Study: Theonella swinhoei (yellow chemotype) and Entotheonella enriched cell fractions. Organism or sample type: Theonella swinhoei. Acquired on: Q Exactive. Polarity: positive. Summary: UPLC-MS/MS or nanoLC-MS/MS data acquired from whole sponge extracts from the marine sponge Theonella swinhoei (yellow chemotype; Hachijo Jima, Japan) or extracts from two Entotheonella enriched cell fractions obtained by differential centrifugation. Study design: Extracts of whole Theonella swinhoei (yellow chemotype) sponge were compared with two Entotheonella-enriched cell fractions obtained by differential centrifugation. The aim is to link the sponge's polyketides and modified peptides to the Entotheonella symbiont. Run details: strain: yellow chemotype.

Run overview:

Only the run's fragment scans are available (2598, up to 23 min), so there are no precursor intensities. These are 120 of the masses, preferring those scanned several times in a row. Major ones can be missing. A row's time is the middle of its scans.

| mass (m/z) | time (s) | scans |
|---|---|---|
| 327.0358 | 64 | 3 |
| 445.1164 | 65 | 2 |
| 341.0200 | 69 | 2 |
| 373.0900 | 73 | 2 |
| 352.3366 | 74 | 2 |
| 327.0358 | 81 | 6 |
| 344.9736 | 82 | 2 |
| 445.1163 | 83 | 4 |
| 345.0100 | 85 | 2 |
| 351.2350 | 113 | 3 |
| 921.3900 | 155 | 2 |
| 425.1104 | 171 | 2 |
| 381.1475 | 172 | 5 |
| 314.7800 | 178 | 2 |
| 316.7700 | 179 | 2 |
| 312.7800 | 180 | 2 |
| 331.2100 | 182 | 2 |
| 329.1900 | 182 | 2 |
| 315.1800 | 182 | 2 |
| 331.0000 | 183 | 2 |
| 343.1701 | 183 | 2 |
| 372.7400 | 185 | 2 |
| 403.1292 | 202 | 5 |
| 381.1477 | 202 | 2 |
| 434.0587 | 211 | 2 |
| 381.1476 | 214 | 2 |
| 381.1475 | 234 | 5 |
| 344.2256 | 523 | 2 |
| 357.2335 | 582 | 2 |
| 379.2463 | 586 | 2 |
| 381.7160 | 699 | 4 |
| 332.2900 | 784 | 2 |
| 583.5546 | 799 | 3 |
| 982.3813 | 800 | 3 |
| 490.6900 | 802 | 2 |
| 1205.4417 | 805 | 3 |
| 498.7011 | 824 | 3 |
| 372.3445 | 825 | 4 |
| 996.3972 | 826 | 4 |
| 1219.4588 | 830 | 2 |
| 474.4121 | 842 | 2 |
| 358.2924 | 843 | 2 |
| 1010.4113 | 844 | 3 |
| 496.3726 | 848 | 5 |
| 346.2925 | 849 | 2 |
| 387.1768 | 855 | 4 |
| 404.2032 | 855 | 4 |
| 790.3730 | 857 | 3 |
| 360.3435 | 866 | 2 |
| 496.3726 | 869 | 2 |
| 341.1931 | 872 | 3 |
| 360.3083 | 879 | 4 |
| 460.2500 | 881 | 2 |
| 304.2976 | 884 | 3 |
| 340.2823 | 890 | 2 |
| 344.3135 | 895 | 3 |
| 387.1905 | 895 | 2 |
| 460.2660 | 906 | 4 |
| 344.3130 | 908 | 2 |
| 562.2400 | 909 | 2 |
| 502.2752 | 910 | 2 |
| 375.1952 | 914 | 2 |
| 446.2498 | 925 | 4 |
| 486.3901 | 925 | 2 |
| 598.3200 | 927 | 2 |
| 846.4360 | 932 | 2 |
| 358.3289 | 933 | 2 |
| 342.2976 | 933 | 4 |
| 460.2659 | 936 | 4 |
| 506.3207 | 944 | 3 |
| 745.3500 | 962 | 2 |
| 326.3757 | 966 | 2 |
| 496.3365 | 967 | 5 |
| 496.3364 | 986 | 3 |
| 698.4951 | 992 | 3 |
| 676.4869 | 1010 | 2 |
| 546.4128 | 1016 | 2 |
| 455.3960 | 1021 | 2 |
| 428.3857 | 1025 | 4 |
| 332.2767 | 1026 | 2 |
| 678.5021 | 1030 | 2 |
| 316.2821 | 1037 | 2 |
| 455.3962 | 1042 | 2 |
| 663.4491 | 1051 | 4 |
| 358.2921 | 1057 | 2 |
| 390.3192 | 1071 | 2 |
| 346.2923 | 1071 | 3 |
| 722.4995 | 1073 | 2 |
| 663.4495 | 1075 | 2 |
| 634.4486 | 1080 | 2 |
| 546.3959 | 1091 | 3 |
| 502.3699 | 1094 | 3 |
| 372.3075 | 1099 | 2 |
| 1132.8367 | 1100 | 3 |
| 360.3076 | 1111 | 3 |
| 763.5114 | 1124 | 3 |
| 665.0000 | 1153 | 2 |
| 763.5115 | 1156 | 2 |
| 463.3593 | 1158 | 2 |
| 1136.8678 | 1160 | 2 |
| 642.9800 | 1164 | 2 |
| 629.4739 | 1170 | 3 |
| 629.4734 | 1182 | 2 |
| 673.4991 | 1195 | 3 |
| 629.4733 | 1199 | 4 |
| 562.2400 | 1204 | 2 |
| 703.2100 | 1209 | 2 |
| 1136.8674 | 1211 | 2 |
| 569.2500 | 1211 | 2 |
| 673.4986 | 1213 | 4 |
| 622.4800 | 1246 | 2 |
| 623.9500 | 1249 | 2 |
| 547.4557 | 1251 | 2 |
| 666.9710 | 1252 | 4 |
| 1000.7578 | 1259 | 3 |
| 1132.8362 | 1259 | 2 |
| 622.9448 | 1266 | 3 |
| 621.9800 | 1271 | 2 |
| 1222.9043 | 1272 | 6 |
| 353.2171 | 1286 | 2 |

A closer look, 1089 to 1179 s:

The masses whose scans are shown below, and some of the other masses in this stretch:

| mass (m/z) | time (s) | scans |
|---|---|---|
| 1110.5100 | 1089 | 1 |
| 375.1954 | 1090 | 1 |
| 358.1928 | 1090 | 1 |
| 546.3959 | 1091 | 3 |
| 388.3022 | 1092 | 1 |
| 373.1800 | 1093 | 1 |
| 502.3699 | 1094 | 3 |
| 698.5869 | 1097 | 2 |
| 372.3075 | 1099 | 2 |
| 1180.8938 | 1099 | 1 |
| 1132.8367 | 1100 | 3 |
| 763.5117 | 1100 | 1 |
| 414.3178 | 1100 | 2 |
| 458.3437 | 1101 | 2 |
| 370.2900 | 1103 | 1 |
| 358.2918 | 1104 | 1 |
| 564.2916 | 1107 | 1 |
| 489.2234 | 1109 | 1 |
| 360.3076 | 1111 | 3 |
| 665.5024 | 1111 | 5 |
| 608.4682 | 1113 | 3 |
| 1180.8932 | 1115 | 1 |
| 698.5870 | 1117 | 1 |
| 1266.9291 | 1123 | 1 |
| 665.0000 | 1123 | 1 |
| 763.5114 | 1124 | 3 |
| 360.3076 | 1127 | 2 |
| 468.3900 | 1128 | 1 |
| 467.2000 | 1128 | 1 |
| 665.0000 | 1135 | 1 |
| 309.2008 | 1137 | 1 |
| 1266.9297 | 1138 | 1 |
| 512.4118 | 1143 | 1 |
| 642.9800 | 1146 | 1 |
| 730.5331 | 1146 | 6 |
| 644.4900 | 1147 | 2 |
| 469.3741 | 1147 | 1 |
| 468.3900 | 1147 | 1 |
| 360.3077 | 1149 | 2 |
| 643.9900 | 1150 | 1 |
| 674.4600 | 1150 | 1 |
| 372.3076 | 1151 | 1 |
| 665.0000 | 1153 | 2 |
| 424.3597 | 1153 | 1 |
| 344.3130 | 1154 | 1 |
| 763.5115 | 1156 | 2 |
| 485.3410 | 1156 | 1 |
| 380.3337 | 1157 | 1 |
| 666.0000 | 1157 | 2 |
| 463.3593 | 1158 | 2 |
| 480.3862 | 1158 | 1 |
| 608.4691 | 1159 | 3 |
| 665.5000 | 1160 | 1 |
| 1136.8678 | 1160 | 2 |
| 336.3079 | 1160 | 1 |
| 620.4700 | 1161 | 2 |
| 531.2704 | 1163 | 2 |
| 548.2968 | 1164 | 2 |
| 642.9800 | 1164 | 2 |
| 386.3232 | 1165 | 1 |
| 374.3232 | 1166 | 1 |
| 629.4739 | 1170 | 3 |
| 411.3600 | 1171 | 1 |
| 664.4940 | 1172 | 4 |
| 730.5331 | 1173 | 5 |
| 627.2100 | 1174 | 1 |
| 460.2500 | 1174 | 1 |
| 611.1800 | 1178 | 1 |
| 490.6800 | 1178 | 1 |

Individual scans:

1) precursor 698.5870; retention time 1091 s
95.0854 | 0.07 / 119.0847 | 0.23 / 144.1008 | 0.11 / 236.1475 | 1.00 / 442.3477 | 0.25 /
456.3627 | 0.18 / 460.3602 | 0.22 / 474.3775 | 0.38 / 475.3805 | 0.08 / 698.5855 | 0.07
DGTS 31:0, C41H79NO7, [M+H]+; DGTS or DGTA betaine lipid by its class-specific fragments.
Peak formulas, by exact mass: 698.5855: C41H80NO7+ precursor; 474.3775: C26H52NO6+; 460.3602: C25H50NO6+; 236.1475: C10H22NO5+; 144.1008: C7H14NO2+; 119.0847: C9H11+; 95.0854: C7H11+

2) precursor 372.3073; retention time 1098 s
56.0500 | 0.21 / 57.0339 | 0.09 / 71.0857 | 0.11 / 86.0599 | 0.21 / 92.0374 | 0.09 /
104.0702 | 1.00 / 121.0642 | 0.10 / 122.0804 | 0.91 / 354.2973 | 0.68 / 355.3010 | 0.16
Composition C21H42NO4+; not identified further.
Peak formulas, by exact mass: 354.2973: C21H40NO3+ (H2O lost); 122.0804: C4H12NO3+; 121.0642: C8H9O+; 104.0702: C4H10NO2+; 86.0599: C4H8NO+; 71.0857: C5H11+; 57.0339: C3H5O+; 56.0500: C3H6N+

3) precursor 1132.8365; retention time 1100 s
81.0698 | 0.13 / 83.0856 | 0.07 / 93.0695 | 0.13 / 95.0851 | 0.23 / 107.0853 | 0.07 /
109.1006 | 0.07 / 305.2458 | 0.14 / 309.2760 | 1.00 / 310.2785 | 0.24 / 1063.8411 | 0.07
Small ions: 109.1006 C8H13+, 107.0853 C8H11+, 95.0851 C7H11+, 93.0695 C7H9+, 83.0856 C6H11+, 81.0698 C6H9+. No formula scored well. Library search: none.

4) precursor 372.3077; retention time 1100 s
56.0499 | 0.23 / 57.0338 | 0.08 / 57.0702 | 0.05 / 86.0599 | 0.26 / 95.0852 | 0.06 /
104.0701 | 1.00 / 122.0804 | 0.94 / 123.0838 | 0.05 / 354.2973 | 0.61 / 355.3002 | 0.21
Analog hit: FA 17:1 amide of threonine | [M+H]+ | delta +2.0157 | +H2. That gives C21H41NO4 ([M+H]+). The formula is firmer than the structure.
Peak formulas, by exact mass: 354.2973: C21H40NO3+ (H2O lost); 122.0804: C4H12NO3+; 104.0701: C4H10NO2+; 95.0852: C7H11+; 86.0599: C4H8NO+

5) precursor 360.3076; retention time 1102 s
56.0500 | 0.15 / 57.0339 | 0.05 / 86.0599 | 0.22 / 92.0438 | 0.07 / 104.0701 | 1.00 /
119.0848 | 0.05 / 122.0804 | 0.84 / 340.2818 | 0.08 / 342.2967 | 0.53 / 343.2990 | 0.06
C20H42NO4+; most likely C20H41NO4 as [M+H]+. No structure assigned. Likely class: Fatty Acyls.
Chance of each structure for C20H41NO4 [M+H]+: 0.27 [2-amino-3-hydroxy-2-(hydroxymethyl)propyl] hexadecanoate, CCCCCCCCCCCCCCCC(=O)OCC(N)(CO)CO; 0.07 [bis(2-hydroxyethyl)amino] hexadecanoate, CCCCCCCCCCCCCCCC(=O)ON(CCO)CCO; 0.66 not listed
Peak formulas, by exact mass: 342.2967: C20H40NO3+ (H2O lost); 122.0804: C4H12NO3+; 119.0848: C9H11+; 104.0701: C4H10NO2+; 86.0599: C4H8NO+; 57.0339: C3H5O+; 56.0500: C3H6N+

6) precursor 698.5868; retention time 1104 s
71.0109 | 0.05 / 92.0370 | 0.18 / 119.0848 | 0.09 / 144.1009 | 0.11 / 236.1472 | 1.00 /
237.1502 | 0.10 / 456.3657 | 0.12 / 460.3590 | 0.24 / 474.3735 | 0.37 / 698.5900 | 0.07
[M+H]+ of DGTS 31:0, C41H79NO7 (rule-based lipid annotation).
Peak formulas, by exact mass: 698.5900: C41H80NO7+ precursor; 460.3590: C25H50NO6+; 456.3657: C26H50NO5+; 236.1472: C10H22NO5+; 144.1009: C7H14NO2+; 119.0848: C9H11+

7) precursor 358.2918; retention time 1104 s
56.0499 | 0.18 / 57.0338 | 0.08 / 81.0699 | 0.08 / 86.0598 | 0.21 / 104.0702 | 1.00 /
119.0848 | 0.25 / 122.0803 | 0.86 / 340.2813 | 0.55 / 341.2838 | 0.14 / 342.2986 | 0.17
Composition C20H40NO4+; not identified further.
Peak formulas, by exact mass: 340.2813: C20H38NO3+ (H2O lost); 122.0803: C4H12NO3+; 119.0848: C9H11+; 104.0702: C4H10NO2+; 86.0598: C4H8NO+; 81.0699: C6H9+; 57.0338: C3H5O+; 56.0499: C3H6N+

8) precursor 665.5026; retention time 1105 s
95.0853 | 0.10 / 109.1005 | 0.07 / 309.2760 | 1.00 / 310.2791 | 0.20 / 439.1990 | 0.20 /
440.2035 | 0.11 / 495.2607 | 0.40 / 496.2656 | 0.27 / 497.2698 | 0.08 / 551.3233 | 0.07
Small ions: 109.1005 C8H13+, 95.0853 C7H11+. No formula scored well. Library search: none.

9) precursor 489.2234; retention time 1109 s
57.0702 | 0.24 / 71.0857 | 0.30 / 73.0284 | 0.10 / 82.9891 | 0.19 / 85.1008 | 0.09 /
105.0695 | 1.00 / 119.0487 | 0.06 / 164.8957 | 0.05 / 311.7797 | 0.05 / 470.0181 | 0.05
Small ions: 105.0695 C8H9+, 85.1008 C6H13+, 73.0284 C3H5O2+, 71.0857 C5H11+, 57.0702 C4H9+. No formula scored well. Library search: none.

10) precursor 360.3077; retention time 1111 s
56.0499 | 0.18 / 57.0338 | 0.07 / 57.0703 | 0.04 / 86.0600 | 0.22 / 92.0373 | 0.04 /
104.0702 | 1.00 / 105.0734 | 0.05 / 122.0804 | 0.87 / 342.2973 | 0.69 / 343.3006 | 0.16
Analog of Thr-C16:0 (CCCCCCCCCCCCCCCC(=O)NC(C(=O)O)C(C)O); mass difference +2.0157, +H2. Ion C20H42NO4+, neutral C20H41NO4. The link is tentative.
Peak formulas, by exact mass: 342.2973: C20H40NO3+ (H2O lost); 122.0804: C4H12NO3+; 104.0702: C4H10NO2+; 86.0600: C4H8NO+; 57.0703: C4H9+; 56.0499: C3H6N+

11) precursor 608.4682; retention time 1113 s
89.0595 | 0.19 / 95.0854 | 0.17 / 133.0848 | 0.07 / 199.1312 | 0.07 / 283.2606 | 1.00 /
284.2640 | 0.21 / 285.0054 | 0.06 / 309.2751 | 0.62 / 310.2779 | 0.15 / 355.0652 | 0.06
Tentative composition C32H66NO9+. The call may need more than this one scan.
Chance of each structure for C32H62O9 [M+NH4]+: 0.10 CCCCCCCCC=CCCCCCCCC(=O)OCCOCCOCCOCCOCCOCCOCCO (in silico); 0.90 not listed
Peak formulas, by exact mass: 283.2606: C18H35O2+; 199.1312: C11H19O3+; 95.0854: C7H11+

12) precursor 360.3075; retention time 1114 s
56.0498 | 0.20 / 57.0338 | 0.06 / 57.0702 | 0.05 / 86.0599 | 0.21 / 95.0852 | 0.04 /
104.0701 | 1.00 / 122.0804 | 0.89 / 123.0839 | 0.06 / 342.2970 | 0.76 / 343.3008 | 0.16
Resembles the [M+H]+ spectrum of Thr-C16:0 (CCCCCCCCCCCCCCCC(=O)NC(C(=O)O)C(C)O, m/z 358.2952); the precursor differs by +H2. Ion C20H42NO4+, neutral C20H41NO4. The formula is firmer than the structure.
Peak formulas, by exact mass: 342.2970: C20H40NO3+ (H2O lost); 122.0804: C4H12NO3+; 104.0701: C4H10NO2+; 95.0852: C7H11+; 86.0599: C4H8NO+; 57.0702: C4H9+; 56.0498: C3H6N+

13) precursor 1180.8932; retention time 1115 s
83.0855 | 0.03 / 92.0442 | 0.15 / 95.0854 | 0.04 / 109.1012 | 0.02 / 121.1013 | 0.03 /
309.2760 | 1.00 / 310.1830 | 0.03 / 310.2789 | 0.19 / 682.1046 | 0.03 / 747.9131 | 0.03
Tentative composition C64H126NO17+.
Chance of each structure for C64H122O17 [M+NH4]+: 0.17 CCCCCCCCC=CCCCCCCCC(=O)OCCOCCOCCOCCOCCOCCOCCOCCOCCOCCOCCOCCOCCOCCOC(=O)CCCCCCCC=CCCCCCCCC (in silico); 0.83 not listed
Peak formulas, by exact mass: 309.2760: C20H37O2+; 95.0854: C7H11+

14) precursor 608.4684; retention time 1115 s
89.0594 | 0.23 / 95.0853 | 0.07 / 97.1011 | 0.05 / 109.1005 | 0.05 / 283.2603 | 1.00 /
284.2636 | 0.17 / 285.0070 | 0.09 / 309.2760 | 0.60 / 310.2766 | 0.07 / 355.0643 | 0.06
C32H66NO9+; most likely C32H62O9 as [M+NH4]+. No structure assigned.
Chance of each structure for C32H62O9 [M+NH4]+: 0.19 CCCCCCCCC=CCCCCCCCC(=O)OCCOCCOCCOCCOCCOCCOCCO (in silico); 0.81 not listed
Peak formulas, by exact mass: 309.2760: C20H37O2+; 283.2603: C18H35O2+; 109.1005: C8H13+; 97.1011: C7H13+; 95.0853: C7H11+

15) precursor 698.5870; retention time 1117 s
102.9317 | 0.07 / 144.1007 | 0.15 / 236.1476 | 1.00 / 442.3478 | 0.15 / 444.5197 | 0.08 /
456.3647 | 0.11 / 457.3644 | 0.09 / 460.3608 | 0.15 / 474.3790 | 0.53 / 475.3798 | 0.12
[M+H]+ of DGTS 31:0, C41H79NO7 (rule-based lipid annotation).
Peak formulas, by exact mass: 460.3608: C25H50NO6+; 456.3647: C26H50NO5+; 236.1476: C10H22NO5+; 144.1007: C7H14NO2+

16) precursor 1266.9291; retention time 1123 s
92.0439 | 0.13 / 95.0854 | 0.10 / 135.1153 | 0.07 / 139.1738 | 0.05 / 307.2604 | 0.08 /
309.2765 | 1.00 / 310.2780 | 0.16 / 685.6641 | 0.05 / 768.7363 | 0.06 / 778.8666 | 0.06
Small ions: 135.1153 C10H15+, 95.0854 C7H11+. No formula scored well. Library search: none.

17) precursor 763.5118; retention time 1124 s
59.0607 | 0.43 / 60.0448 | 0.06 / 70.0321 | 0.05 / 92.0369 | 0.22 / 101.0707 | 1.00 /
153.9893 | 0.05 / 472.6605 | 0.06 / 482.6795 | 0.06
Small ions: 101.0707 C4H9N2O+, 60.0448 C2H6NO+, 59.0607 C2H7N2+. No formula scored well. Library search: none.

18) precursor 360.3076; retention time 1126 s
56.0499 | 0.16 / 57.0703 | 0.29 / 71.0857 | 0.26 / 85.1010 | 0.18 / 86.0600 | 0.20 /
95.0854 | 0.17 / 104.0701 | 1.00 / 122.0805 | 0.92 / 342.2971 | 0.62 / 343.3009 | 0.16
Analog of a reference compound (CCCCCCCCCCCCCCCC(=O)NC(CCO)C(=O)O); mass difference +2.0157, +H2. That gives C20H41NO4 ([M+H]+). Treat the relationship as a lead only.
Peak formulas, by exact mass: 342.2971: C20H40NO3+ (H2O lost); 122.0805: C4H12NO3+; 104.0701: C4H10NO2+; 95.0854: C7H11+; 86.0600: C4H8NO+; 85.1010: C6H13+; 71.0857: C5H11+; 57.0703: C4H9+; 56.0499: C3H6N+

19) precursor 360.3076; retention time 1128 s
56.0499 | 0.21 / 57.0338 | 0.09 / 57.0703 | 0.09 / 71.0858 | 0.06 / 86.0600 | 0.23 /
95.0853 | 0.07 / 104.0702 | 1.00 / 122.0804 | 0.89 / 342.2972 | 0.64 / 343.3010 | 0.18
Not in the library, but it fragments like Thr-C16:0 (CCCCCCCCCCCCCCCC(=O)NC(C(=O)O)C(C)O) offset by +2.0157 = +H2. Likely C20H41NO4, observed as [M+H]+. The scaffold is a hypothesis.
Peak formulas, by exact mass: 342.2972: C20H40NO3+ (H2O lost); 122.0804: C4H12NO3+; 104.0702: C4H10NO2+; 95.0853: C7H11+; 86.0600: C4H8NO+; 71.0858: C5H11+; 57.0703: C4H9+; 56.0499: C3H6N+

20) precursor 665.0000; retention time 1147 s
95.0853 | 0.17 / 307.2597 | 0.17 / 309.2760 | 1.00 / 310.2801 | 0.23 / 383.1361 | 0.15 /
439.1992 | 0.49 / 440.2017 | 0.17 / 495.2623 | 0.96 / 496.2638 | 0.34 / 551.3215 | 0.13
Small ions: 95.0853 C7H11+. No formula scored well. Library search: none.

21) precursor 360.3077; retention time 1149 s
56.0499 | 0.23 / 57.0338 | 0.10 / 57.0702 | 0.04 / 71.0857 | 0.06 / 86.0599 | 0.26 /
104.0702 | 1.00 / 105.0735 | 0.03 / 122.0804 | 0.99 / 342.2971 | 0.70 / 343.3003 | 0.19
C20H42NO4+; most likely C20H41NO4 as [M+H]+. No structure assigned. Likely class: Fatty Acyls.
Chance of each structure for C20H41NO4 [M+H]+: 0.10 [2-amino-3-hydroxy-2-(hydroxymethyl)propyl] hexadecanoate, CCCCCCCCCCCCCCCC(=O)OCC(N)(CO)CO; 0.05 [bis(2-hydroxyethyl)amino] hexadecanoate, CCCCCCCCCCCCCCCC(=O)ON(CCO)CCO; 0.85 not listed
Peak formulas, by exact mass: 342.2971: C20H40NO3+ (H2O lost); 122.0804: C4H12NO3+; 104.0702: C4H10NO2+; 86.0599: C4H8NO+; 71.0857: C5H11+; 57.0338: C3H5O+; 56.0499: C3H6N+

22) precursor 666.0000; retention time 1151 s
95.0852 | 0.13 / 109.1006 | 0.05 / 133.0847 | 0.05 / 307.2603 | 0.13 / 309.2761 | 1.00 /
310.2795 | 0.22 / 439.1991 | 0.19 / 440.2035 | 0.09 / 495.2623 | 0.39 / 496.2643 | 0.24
Small ions: 109.1006 C8H13+, 95.0852 C7H11+. No formula scored well. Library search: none.

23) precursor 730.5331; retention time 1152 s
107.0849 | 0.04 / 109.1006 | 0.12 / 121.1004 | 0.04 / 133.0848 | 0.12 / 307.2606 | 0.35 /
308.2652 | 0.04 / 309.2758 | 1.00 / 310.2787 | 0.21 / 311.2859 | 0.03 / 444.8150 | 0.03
Tentative composition C40H77NO8P+. Likely class: Glycerophospholipids.
Peak formulas, by exact mass: 309.2758: C20H37O2+; 307.2606: C20H35O2+; 109.1006: C8H13+

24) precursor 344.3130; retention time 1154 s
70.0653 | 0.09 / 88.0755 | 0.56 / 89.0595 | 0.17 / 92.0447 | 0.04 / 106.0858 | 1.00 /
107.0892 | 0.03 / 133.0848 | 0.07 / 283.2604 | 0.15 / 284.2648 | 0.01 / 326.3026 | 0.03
[M+H]+ of C20H41NO3; probably N,N-bis(2-hydroxyethyl)hexadecanamide, CCCCCCCCCCCCCCCC(=O)N(CCO)CCO or a near isomer. Likely class: Fatty Acyls.
Peak formulas, by exact mass: 283.2604: C18H35O2+ (C2H7NO lost); 106.0858: C4H12NO2+; 88.0755: C4H10NO+; 70.0653: C4H8N+

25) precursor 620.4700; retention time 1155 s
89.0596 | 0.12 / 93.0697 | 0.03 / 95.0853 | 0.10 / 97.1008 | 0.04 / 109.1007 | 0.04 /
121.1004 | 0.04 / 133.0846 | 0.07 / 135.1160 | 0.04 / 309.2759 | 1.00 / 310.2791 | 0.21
C33H66NO9+; most likely C33H62O9 as [M+NH4]+. No structure assigned.
Chance of each structure for C33H62O9 [M+NH4]+: 0.11 CCCCCCCCC=CCCCCCCCC(=O)OCCOCC(OCCO)C1CCC(OCCO)C1OCCO; 0.89 not listed
Peak formulas, by exact mass: 309.2759: C20H37O2+; 109.1007: C8H13+; 95.0853: C7H11+

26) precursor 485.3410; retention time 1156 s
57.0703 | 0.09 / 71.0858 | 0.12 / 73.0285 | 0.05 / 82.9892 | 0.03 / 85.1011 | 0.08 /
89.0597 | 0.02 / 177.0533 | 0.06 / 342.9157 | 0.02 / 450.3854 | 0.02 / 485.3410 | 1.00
C25H50NaO7+; most likely C25H50O7 as [M+Na]+. No structure assigned. Another ion of the same compound would help confirm this.
Peak formulas, by exact mass: 485.3410: C25H50NaO7+ precursor; 85.1011: C6H13+; 73.0285: C3H5O2+; 71.0858: C5H11+; 57.0703: C4H9+

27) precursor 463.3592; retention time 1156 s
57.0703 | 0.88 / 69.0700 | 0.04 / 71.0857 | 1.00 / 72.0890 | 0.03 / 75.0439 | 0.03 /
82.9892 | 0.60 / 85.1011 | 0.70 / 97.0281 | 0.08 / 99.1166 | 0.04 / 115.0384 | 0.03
Appears at about the same time as scan 26, and together they fit one molecule, C25H50O7, as [M+Na]+ there and [M+H]+ here. The ion is then C25H51O7+.
Peak formulas, by exact mass: 99.1166: C7H15+; 97.0281: C5H5O2+; 85.1011: C6H13+; 71.0857: C5H11+; 57.0703: C4H9+

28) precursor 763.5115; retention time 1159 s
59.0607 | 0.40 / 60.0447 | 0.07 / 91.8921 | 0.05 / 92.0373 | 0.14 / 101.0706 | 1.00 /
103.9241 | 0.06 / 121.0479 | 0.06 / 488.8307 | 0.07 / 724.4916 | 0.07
Small ions: 101.0706 C4H9N2O+, 60.0447 C2H6NO+, 59.0607 C2H7N2+. No formula scored well. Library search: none.

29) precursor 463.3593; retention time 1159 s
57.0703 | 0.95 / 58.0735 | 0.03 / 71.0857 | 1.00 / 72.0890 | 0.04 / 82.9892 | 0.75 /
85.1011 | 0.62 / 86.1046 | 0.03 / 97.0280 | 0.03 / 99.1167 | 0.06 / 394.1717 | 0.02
Comes out with scan 26, and together they fit one molecule, C25H50O7, as [M+Na]+ there and [M+H]+ here. So this ion is probably C25H51O7+.
Peak formulas, by exact mass: 99.1167: C7H15+; 85.1011: C6H13+; 71.0857: C5H11+; 57.0703: C4H9+

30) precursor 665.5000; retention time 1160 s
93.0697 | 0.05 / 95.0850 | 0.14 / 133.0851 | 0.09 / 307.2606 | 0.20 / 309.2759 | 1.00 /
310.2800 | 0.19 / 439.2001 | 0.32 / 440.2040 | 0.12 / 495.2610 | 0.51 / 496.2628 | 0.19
Small ions: 133.0851 C6H13O3+, 95.0850 C7H11+, 93.0697 C7H9+. No formula scored well. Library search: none.

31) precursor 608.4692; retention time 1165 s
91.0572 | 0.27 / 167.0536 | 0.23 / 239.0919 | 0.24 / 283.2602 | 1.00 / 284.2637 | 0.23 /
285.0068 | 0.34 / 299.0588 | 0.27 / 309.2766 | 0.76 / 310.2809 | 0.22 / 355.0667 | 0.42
Tentative composition C32H66NO9+. Much of the strong signal is not assigned to this ion.

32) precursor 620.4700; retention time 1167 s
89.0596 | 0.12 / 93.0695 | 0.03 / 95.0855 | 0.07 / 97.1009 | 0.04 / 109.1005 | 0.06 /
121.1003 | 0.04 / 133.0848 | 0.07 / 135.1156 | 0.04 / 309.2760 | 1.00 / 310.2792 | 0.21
C33H66NO9+; most likely C33H62O9 as [M+NH4]+. No structure assigned.
Chance of each structure for C33H62O9 [M+NH4]+: 0.11 CCCCCCCCC=CCCCCCCCC(=O)OCCOCC(OCCO)C1CCC(OCCO)C1OCCO; 0.89 not listed
Peak formulas, by exact mass: 309.2760: C20H37O2+; 121.1003: C9H13+; 109.1005: C8H13+; 97.1009: C7H13+; 95.0855: C7H11+

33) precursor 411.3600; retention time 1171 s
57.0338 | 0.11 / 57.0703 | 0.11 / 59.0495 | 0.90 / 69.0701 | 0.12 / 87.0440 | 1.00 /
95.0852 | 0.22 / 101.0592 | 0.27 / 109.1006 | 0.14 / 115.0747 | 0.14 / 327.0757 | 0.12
Small ions: 115.0747 C6H11O2+, 109.1006 C8H13+, 101.0592 C5H9O2+, 95.0852 C7H11+, 87.0440 C4H7O2+, 69.0701 C5H9+, 59.0495 C3H7O+, 57.0703 C4H9+, 57.0338 C3H5O+. No formula scored well. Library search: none.

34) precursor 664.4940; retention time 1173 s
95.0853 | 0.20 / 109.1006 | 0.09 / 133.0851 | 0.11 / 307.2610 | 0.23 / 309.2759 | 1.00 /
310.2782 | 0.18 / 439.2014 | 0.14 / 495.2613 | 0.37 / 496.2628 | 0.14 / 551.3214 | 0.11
C35H70NO10+; most likely C35H66O10 as [M+NH4]+. No structure assigned.
Peak formulas, by exact mass: 309.2759: C20H37O2+; 307.2610: C20H35O2+; 109.1006: C8H13+; 95.0853: C7H11+

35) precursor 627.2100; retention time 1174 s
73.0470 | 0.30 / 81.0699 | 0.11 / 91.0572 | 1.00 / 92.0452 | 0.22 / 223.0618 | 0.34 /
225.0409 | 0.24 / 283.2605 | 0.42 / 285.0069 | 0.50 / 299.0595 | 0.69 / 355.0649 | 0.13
Small ions: 81.0699 C6H9+. No formula scored well. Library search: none.

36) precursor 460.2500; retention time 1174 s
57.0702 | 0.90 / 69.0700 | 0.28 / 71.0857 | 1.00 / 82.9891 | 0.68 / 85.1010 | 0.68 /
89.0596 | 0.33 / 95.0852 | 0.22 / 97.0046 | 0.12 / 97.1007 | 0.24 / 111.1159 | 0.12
Small ions: 111.1159 C8H15+, 97.1007 C7H13+, 95.0852 C7H11+, 89.0596 C4H9O2+, 85.1010 C6H13+, 71.0857 C5H11+, 69.0700 C5H9+, 57.0702 C4H9+. No formula scored well. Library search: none.

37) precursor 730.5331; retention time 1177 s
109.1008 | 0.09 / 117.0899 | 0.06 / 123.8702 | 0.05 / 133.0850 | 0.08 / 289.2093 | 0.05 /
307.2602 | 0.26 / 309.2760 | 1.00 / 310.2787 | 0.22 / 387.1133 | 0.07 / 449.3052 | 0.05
Tentative composition C40H77NO8P+. Likely class: Glycerophospholipids.
Peak formulas, by exact mass: 309.2760: C20H37O2+; 307.2602: C20H35O2+; 117.0899: C6H13O2+; 109.1008: C8H13+

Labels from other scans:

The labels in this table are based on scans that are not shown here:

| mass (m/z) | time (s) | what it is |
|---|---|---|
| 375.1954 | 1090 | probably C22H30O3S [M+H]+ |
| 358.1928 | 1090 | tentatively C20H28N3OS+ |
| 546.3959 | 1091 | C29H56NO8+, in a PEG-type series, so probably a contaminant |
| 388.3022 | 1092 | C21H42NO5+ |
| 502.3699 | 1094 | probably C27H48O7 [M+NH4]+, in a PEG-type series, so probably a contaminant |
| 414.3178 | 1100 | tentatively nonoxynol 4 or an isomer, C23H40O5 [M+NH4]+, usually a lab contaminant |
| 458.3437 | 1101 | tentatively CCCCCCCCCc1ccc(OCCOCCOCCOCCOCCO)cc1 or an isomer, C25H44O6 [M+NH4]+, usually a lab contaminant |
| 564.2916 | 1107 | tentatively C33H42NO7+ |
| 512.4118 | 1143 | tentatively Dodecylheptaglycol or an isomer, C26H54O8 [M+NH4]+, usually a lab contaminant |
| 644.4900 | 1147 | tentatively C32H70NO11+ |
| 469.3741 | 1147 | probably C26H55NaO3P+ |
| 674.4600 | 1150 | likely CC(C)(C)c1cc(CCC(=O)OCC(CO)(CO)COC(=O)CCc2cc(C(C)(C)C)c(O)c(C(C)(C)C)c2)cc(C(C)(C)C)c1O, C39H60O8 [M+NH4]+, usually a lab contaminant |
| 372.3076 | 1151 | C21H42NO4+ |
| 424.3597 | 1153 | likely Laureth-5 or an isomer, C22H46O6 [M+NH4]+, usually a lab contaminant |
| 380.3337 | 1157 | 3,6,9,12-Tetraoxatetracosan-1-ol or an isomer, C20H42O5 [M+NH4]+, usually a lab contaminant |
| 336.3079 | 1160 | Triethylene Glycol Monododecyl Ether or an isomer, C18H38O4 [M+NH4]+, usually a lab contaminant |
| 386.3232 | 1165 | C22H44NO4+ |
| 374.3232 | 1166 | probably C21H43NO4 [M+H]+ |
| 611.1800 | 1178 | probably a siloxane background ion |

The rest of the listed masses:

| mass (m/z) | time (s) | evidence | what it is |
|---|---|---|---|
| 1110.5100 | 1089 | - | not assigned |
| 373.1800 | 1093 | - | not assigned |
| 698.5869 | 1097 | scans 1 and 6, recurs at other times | DGTS 31:0, C41H79NO7 [M+H]+ (perhaps background, or a peak's tail) |
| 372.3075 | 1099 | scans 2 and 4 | probably C21H41NO4 [M+H]+ |
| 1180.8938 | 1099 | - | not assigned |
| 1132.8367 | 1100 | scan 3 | not assigned |
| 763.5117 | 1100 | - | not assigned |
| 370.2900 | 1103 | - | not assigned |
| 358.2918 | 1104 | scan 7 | C20H40NO4+ |
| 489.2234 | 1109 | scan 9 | not assigned |
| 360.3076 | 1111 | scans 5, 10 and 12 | probably C20H41NO4 [M+H]+ |
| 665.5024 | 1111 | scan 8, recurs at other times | not assigned (perhaps background, or a peak's tail) |
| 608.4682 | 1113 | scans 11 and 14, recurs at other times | probably C32H62O9 [M+NH4]+ (perhaps background, or a peak's tail) |
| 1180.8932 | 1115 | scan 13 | tentatively C64H126NO17+ |
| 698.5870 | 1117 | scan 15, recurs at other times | DGTS 31:0, C41H79NO7 [M+H]+ (perhaps background, or a peak's tail) |
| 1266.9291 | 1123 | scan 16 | not assigned |
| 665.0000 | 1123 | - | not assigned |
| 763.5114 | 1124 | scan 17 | not assigned |
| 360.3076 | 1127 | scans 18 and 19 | probably C20H41NO4 [M+H]+ |
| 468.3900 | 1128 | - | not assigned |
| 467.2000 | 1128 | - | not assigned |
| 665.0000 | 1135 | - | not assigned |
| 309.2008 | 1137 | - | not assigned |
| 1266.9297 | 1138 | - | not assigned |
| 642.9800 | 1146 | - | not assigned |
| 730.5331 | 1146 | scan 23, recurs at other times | tentatively C40H77NO8P+ (perhaps background, or a peak's tail) |
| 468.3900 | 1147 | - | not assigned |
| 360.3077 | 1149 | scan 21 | probably C20H41NO4 [M+H]+ |
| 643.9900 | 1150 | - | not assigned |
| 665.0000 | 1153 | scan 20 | not assigned |
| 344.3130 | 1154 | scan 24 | likely N,N-bis(2-hydroxyethyl)hexadecanamide or an isomer, C20H41NO3 [M+H]+, usually a lab contaminant |
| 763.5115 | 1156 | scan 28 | not assigned |
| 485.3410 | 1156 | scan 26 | probably C25H50O7 [M+Na]+ |
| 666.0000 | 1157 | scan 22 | not assigned |
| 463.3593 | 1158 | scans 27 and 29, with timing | probably [M+H]+ of the molecule that gives 485.3410 (C25H50O7) |
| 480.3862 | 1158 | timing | probably [M+NH4]+ of the molecule that gives 485.3410 (C25H50O7) |
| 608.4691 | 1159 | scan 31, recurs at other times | tentatively C32H66NO9+ (the spectrum may be mixed) (perhaps background, or a peak's tail) |
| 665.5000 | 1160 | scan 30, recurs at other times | not assigned (perhaps background, or a peak's tail) |
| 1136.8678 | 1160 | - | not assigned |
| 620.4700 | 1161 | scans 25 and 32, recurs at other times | probably C33H62O9 [M+NH4]+ (perhaps background, or a peak's tail) |
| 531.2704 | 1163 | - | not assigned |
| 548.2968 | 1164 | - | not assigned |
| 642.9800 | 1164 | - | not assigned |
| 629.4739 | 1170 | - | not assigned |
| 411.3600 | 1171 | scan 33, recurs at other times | not assigned (perhaps background, or a peak's tail) |
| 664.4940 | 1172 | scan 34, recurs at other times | probably C35H66O10 [M+NH4]+ (perhaps background, or a peak's tail) |
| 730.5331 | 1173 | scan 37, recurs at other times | tentatively C40H77NO8P+ (perhaps background, or a peak's tail) |
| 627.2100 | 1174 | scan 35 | not assigned |
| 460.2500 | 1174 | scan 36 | not assigned |
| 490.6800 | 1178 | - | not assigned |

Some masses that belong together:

- At 1156 s, 3 masses probably come from one molecule, C25H50O7: 485.3410 [M+Na]+, 463.3593 [M+H]+ and 480.3862 [M+NH4]+.